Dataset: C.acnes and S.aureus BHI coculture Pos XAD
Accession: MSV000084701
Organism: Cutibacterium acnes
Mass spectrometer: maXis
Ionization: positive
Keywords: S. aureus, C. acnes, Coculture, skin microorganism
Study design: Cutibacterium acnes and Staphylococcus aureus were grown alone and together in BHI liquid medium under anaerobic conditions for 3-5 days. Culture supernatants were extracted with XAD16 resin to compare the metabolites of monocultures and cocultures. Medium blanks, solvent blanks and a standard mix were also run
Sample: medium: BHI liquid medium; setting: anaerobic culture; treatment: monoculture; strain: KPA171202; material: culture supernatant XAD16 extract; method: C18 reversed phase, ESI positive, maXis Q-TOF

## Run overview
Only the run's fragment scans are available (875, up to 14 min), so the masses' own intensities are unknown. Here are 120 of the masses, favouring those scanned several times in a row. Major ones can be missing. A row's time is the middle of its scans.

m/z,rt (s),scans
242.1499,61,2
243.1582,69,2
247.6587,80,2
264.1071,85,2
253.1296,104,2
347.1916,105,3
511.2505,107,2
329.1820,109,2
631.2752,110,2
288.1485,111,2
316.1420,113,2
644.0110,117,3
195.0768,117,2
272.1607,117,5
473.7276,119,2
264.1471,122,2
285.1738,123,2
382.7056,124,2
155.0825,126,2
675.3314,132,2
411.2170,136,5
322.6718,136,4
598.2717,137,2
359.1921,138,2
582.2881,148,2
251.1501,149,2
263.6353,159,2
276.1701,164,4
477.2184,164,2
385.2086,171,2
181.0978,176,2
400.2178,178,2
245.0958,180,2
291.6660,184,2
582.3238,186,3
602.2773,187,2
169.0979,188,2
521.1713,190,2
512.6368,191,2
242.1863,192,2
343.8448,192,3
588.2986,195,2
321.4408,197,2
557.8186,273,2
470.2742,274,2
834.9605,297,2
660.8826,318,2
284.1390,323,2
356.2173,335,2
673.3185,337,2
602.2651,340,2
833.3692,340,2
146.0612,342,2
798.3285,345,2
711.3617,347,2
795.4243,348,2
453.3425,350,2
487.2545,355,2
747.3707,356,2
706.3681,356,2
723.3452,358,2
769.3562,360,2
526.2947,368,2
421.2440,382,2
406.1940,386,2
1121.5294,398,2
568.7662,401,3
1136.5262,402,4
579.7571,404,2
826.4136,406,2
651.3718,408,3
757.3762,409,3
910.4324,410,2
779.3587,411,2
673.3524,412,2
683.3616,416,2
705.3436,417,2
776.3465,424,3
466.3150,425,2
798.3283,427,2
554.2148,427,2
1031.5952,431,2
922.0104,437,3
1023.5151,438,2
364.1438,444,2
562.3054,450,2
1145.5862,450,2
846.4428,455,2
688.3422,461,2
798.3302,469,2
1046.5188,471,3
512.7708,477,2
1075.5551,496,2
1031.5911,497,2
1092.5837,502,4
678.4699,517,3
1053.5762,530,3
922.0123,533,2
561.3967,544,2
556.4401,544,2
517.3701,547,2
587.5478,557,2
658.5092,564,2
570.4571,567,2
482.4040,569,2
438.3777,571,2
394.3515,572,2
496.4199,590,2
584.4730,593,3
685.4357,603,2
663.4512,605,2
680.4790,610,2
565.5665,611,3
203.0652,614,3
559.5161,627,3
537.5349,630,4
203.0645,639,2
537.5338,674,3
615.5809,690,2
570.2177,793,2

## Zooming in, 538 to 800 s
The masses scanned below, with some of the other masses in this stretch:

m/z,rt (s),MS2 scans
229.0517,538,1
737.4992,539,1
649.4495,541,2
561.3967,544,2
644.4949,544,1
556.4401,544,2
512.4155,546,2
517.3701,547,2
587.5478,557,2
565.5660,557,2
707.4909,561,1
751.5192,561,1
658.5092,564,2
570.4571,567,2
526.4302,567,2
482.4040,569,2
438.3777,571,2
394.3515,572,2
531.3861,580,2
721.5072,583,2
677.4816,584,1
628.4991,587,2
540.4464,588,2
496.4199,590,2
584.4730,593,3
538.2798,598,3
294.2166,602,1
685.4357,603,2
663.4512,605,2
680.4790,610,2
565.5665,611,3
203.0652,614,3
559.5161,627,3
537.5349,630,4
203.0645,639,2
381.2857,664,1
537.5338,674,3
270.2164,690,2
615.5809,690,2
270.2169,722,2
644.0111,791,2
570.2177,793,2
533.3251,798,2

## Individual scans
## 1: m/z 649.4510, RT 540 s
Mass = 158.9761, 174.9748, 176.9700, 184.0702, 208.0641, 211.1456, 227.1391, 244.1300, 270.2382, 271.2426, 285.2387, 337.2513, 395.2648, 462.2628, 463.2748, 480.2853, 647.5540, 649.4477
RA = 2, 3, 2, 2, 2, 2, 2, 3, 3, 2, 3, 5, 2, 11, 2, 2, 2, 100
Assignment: Ion formula probably C32H66NaO11+. This ion alone may not settle the call.

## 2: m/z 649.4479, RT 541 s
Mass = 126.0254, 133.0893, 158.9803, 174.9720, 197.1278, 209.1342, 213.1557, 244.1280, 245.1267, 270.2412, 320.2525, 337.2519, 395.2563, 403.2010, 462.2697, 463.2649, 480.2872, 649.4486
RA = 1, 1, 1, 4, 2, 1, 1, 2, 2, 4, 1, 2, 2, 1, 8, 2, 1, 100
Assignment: Ion formula probably C32H66NaO11+. This ion alone may not settle the call.

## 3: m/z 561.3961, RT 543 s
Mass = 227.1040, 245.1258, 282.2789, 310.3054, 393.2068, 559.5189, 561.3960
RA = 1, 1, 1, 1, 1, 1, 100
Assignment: Ion formula probably C28H58NaO9+.

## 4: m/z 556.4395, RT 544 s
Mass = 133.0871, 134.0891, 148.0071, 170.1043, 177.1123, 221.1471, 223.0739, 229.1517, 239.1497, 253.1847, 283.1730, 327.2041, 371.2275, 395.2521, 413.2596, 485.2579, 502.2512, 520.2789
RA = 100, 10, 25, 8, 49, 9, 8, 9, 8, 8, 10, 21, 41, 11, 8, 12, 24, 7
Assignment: Ion C28H62NO9+, likely [M+NH4]+ of C28H58O9; structure open. Confidence 0.88. Likely class: Organooxygen compounds.
Ranked candidates for C28H58O9 [M+NH4]+: Octaethylene glycol monododecyl ether, CCCCCCCCCCCCOCCOCCOCCOCCOCCOCCOCCOCCO 46%; something else 54%
Peak assignments: m/z 371.2275 C16H35O9+; m/z 239.1497 C10H23O6+; m/z 177.1123 C8H17O4+; m/z 133.0871 C6H13O3+

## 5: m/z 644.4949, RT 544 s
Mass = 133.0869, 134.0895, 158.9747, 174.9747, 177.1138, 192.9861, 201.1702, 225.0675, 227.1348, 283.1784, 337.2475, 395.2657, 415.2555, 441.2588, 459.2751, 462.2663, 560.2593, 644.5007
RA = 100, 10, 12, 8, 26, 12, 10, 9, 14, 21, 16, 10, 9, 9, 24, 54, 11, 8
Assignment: Ion formula probably C32H70NO11+.

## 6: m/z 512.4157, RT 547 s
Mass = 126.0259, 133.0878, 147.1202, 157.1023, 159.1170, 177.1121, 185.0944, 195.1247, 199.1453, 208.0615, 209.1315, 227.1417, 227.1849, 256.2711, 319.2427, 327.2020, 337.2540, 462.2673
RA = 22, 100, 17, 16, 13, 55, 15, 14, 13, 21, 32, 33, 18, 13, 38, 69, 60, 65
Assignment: Ion formula probably C26H58NO8+.

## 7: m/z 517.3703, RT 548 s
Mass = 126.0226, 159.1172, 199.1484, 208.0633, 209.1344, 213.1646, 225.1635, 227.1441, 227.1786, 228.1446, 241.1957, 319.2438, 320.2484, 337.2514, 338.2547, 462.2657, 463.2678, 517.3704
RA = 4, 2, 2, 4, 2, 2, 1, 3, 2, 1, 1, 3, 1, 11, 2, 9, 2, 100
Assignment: Ion formula probably C26H54NaO8+. This ion alone may not settle the call.

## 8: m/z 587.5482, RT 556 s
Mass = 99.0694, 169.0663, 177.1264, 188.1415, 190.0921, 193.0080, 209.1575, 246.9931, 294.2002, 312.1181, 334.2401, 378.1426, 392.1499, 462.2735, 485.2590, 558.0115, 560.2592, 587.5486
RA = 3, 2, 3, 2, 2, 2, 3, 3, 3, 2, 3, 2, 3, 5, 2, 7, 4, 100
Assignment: The ion is C36H72N2NaO2+. This ion alone may not settle the call.

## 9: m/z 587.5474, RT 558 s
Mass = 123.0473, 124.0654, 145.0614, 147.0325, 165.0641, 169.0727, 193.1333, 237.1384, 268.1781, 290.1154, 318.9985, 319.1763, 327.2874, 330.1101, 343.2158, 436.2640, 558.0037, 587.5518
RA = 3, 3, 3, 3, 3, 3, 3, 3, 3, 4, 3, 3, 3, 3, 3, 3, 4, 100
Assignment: The ion is C36H72N2NaO2+. This ion alone may not settle the call.

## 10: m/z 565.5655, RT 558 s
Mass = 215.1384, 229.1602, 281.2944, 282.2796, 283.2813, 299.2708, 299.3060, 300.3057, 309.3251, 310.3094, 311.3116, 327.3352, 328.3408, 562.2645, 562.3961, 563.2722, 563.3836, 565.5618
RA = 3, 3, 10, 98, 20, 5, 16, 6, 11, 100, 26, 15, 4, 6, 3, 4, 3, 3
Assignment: [M+H]+ of C36H72N2O2; probably N-[2-(hexadecanoylamino)ethyl]octadecanamide, CCCCCCCCCCCCCCCCCC(=O)NCCNC(=O)CCCCCCCCCCCCCCC or a near isomer. Confidence 0.72.
Peak assignments: m/z 565.5618 C36H73N2O2+ (precursor); m/z 310.3094 C20H40NO+; m/z 309.3251 C20H41N2+; m/z 299.3060 C18H39N2O+; m/z 299.2708 C17H35N2O2+; m/z 282.2796 C18H36NO+; m/z 281.2944 C18H37N2+

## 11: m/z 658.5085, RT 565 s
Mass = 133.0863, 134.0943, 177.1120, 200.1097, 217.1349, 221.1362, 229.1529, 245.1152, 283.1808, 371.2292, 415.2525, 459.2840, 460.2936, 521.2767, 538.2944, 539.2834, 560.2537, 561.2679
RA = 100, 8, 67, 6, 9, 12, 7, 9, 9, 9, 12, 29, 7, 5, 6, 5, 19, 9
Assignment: Ion C33H72NO11+, likely [M+NH4]+ of C33H68O11; structure open. A better scan would help confirm this. Confidence 0.70.
Ranked candidates for C33H68O11 [M+NH4]+: C13-Alcohol-10-ethoxylate, CCCCCCCCCCCCCOCCOCCOCCOCCOCCOCCOCCOCCOCCOCCO 19%; something else 81%
Peak assignments: m/z 415.2525 C18H39O10+; m/z 371.2292 C16H35O9+; m/z 177.1120 C8H17O4+; m/z 133.0863 C6H13O3+

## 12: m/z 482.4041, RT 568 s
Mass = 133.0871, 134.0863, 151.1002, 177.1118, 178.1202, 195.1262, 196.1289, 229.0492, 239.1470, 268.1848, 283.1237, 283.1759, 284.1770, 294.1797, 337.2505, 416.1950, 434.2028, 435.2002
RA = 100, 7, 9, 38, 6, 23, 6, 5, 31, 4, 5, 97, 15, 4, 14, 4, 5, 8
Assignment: The ion is C25H56NO7+. Confidence 0.93. Likely class: Organooxygen compounds.
Peak assignments: m/z 283.1759 C12H27O7+; m/z 195.1262 C11H17NO2+•

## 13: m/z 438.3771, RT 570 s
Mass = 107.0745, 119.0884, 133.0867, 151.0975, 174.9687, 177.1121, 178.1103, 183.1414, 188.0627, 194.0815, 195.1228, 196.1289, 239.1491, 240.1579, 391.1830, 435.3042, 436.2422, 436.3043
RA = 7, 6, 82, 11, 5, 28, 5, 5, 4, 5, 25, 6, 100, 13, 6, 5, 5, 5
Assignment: Ion C23H52NO6+, likely [M+NH4]+ of C23H48O6; structure open. Confidence 0.89. Likely class: Organooxygen compounds.
Ranked candidates for C23H48O6 [M+NH4]+: 2-[2-[2-[2-(2-tridecoxyethoxy)ethoxy]ethoxy]ethoxy]ethanol, CCCCCCCCCCCCCOCCOCCOCCOCCOCCO 13%; CCCCCCCCCCCC(C)OCCOCCOCCOCCOCCO (in silico) 12%; something else 75%
Peak assignments: m/z 239.1491 C10H23O6+; m/z 195.1228 C8H19O5+; m/z 151.0975 C6H15O4+

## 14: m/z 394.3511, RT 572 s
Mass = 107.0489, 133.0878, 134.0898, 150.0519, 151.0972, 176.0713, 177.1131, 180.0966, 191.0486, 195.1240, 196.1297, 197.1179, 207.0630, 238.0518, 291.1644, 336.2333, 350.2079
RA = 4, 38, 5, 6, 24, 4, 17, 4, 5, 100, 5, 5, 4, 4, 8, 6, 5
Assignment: Ion C21H48NO5+, likely [M+NH4]+ of C21H44O5; structure open. Confidence 0.94. Likely class: Organooxygen compounds.
Ranked candidates for C21H44O5 [M+NH4]+: 2-[2-[2-(2-tridecoxyethoxy)ethoxy]ethoxy]ethanol, CCCCCCCCCCCCCOCCOCCOCCOCCO 43%; 2-[2-[2-(2-tridecan-7-yloxyethoxy)ethoxy]ethoxy]ethanol, CCCCCCC(CCCCCC)OCCOCCOCCOCCO 3%; CCCCCCCCCCCC(C)OCCOCCOCCOCCO (in silico) 3%; something else 51%
Peak assignments: m/z 195.1240 C8H19O5+; m/z 151.0972 C6H15O4+

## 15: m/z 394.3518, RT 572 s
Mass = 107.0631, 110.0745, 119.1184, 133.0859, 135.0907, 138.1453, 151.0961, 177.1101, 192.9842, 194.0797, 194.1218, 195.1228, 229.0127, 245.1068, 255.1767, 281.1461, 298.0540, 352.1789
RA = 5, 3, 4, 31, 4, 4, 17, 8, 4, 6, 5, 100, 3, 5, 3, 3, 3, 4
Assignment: Ion formula probably C21H48NO5+. A better scan would help confirm this. Confidence 0.72.
Ranked candidates for C21H44O5 [M+NH4]+: 2-[2-[2-(2-tridecoxyethoxy)ethoxy]ethoxy]ethanol, CCCCCCCCCCCCCOCCOCCOCCOCCO 27%; something else 73%
Peak assignments: m/z 195.1228 C8H19O5+; m/z 151.0961 C6H15O4+

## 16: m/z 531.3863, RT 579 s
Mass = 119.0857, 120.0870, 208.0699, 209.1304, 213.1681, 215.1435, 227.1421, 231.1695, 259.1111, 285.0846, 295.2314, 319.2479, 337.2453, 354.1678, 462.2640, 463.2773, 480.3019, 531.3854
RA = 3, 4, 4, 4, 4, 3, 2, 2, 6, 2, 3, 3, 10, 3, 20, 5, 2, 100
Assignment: Small ions: 119.0857 C9H11+.

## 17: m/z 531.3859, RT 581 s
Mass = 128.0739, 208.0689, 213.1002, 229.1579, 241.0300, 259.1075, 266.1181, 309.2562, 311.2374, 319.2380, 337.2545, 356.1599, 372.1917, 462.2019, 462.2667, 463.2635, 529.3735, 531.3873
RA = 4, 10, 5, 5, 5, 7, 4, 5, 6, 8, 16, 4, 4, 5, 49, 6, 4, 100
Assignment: Ion formula probably C27H56NaO8+. This ion alone may not settle the call.

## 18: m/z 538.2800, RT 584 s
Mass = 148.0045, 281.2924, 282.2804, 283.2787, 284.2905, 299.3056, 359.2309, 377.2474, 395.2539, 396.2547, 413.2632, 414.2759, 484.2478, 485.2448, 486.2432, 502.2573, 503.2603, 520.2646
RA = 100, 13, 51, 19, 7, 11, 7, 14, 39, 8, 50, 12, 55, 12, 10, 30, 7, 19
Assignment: Ion C26H45NNaO7S+, likely [M+Na]+ of C26H45NO7S; structure open. Confidence 0.95. Likely class: Steroids and steroid derivatives.
Ranked candidates for C26H45NO7S [M+Na]+: CC(CCC(=O)NCCS(=O)(=O)O)C1CCC2C3(O)CCC4CC(O)CCC4(C)C3CC(O)C12C 21%; CC(CCC(=O)NCCS(=O)(=O)O)C1CCC2C3C(O)CC4CC(O)CCC4(C)C3(O)CCC12C 8%; CC(CCC(=O)NCCS(=O)(=O)O)C1CCC2C3C(O)CC4CC(O)CCC4(C)C3C(O)CC12C 8%; CC(CCC(=O)NCCS(=O)(=O)O)C1CCC2C3CC(O)C4CC(O)CCC4(C)C3CC(O)C12C 6%; something else 57%
Peak assignments: m/z 282.2804 C18H36NO+; m/z 148.0045 C2H7NNaO3S+

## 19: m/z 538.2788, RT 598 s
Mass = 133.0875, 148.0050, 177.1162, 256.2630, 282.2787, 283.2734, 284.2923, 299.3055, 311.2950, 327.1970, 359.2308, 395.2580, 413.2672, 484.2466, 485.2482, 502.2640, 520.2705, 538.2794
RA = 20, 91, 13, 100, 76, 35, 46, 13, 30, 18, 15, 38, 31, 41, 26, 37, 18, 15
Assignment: Ion C26H45NNaO7S+, likely [M+Na]+ of C26H45NO7S; structure open. Confidence 0.92. Likely class: Steroids and steroid derivatives.
Ranked candidates for C26H45NO7S [M+Na]+: CC(CCC(=O)NCCS(=O)(=O)O)C1CCC2C3(O)CCC4CC(O)CCC4(C)C3CC(O)C12C 21%; CC(CCC(=O)NCCS(=O)(=O)O)C1CCC2C3C(O)CC4CC(O)CCC4(C)C3(O)CCC12C 8%; CC(CCC(=O)NCCS(=O)(=O)O)C1CCC2C3C(O)CC4CC(O)CCC4(C)C3C(O)CC12C 8%; CC(CCC(=O)NCCS(=O)(=O)O)C1CCC2C3CC(O)C4CC(O)CCC4(C)C3CC(O)C12C 6%; something else 57%
Peak assignments: m/z 538.2794 C26H45NNaO7S+ (precursor); m/z 520.2705 C26H43NNaO6S+; m/z 413.2672 C24H38NaO4+; m/z 327.1970 C16H32NaO3S+; m/z 311.2950 C20H39O2+; m/z 282.2787 C18H36NO+; m/z 256.2630 C16H34NO+; m/z 177.1162 C11H15NO+•; m/z 148.0050 C2H7NNaO3S+

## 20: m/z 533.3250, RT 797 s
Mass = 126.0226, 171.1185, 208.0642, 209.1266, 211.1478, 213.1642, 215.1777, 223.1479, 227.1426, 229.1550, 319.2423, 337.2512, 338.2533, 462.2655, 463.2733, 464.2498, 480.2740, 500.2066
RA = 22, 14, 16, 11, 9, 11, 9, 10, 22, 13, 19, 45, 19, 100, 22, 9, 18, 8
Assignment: Level 3: C26H45NO7S | [M+NH4]+ | Taurocholic acid or isomer | CC(CCC(=O)NCCS(=O)(=O)O)C1CCC2C3C(O)CC4CC(O)CCC4(C)C3CC(O)C12C. (Lipids and lipid-like molecules / Steroids and steroid derivatives).
Peak assignments: m/z 463.2733 C23H43O7S+; m/z 229.1550 C11H21N2O3+; m/z 227.1426 C16H19O+; m/z 213.1642 C16H21+; m/z 211.1478 C16H19+; m/z 208.0642 C7H14NO4S+; m/z 126.0226 C2H8NO3S+

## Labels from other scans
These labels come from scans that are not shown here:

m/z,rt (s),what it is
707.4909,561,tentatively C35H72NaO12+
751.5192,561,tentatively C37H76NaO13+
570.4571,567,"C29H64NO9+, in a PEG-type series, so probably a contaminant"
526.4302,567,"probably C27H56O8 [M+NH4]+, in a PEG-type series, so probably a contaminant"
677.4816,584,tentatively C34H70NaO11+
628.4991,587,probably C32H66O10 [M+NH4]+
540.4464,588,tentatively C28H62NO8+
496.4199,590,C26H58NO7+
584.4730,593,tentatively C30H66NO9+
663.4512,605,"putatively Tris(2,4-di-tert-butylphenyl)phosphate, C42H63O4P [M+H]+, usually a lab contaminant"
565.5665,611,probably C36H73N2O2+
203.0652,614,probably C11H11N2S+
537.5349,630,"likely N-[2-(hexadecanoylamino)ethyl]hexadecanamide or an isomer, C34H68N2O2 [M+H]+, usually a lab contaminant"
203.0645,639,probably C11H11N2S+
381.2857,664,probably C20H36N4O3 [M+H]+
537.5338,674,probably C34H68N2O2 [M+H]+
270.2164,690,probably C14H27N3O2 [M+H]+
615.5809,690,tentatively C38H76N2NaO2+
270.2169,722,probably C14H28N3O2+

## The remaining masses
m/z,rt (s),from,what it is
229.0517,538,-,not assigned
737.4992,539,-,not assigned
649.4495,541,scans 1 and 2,tentatively C32H66NaO11+
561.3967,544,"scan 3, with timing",probably [M+Na]+ of the molecule that gives 556.4401 (C28H58O9)
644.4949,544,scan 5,tentatively C32H70NO11+
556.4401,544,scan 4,probably C28H58O9 [M+NH4]+
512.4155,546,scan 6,tentatively C26H58NO8+
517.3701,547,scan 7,tentatively C26H54NaO8+
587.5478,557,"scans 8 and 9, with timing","probably [M+Na]+ of the molecule that gives 565.5660 (likely N-[2-(hexadecanoylamino)ethyl]octadecanamide or an isomer), usually a lab contaminant"
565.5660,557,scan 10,"likely N-[2-(hexadecanoylamino)ethyl]octadecanamide or an isomer, C36H72N2O2 [M+H]+, usually a lab contaminant"
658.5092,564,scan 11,probably C33H68O11 [M+NH4]+
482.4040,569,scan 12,"C25H56NO7+, in a PEG-type series, so probably a contaminant"
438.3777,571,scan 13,"probably C23H48O6 [M+NH4]+, in a PEG-type series, so probably a contaminant"
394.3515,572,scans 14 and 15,"probably C21H44O5 [M+NH4]+, in a PEG-type series, so probably a contaminant"
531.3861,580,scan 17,tentatively C27H56NaO8+
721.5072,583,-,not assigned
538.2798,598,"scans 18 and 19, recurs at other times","probably C26H45NO7S [M+Na]+ (perhaps background, or a peak's tail)"
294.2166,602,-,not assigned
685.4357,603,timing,"probably [M+Na]+ of the molecule that gives 663.4512 (putatively Tris(2,4-di-tert-butylphenyl)phosphate), usually a lab contaminant"
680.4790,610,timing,"probably [M+NH4]+ of the molecule that gives 663.4512 (putatively Tris(2,4-di-tert-butylphenyl)phosphate), usually a lab contaminant"
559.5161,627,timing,"probably [M+Na]+ of the molecule that gives 537.5349 (likely N-[2-(hexadecanoylamino)ethyl]hexadecanamide or an isomer), usually a lab contaminant"
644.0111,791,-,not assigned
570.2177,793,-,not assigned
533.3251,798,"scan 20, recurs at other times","tentatively Taurocholic acid or an isomer, C26H45NO7S [M+NH4]+ (perhaps background, or a peak's tail)"

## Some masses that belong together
- At 544 s, 2 masses probably come from one molecule, C28H58O9: 556.4401 [M+NH4]+ and 561.3967 [M+Na]+.
- At 557 s, 2 masses probably come from one molecule, likely N-[2-(hexadecanoylamino)ethyl]octadecanamide or an isomer (C36H72N2O2), usually a lab contaminant: 565.5660 [M+H]+ and 587.5478 [M+Na]+.
- At 605 s, 3 masses probably come from one molecule, putatively Tris(2,4-di-tert-butylphenyl)phosphate (C42H63O4P), usually a lab contaminant: 663.4512 [M+H]+, 685.4357 [M+Na]+ and 680.4790 [M+NH4]+.
- At 630 s, 2 masses probably come from one molecule, likely N-[2-(hexadecanoylamino)ethyl]hexadecanamide or an isomer (C34H68N2O2), usually a lab contaminant: 537.5349 [M+H]+ and 559.5161 [M+Na]+.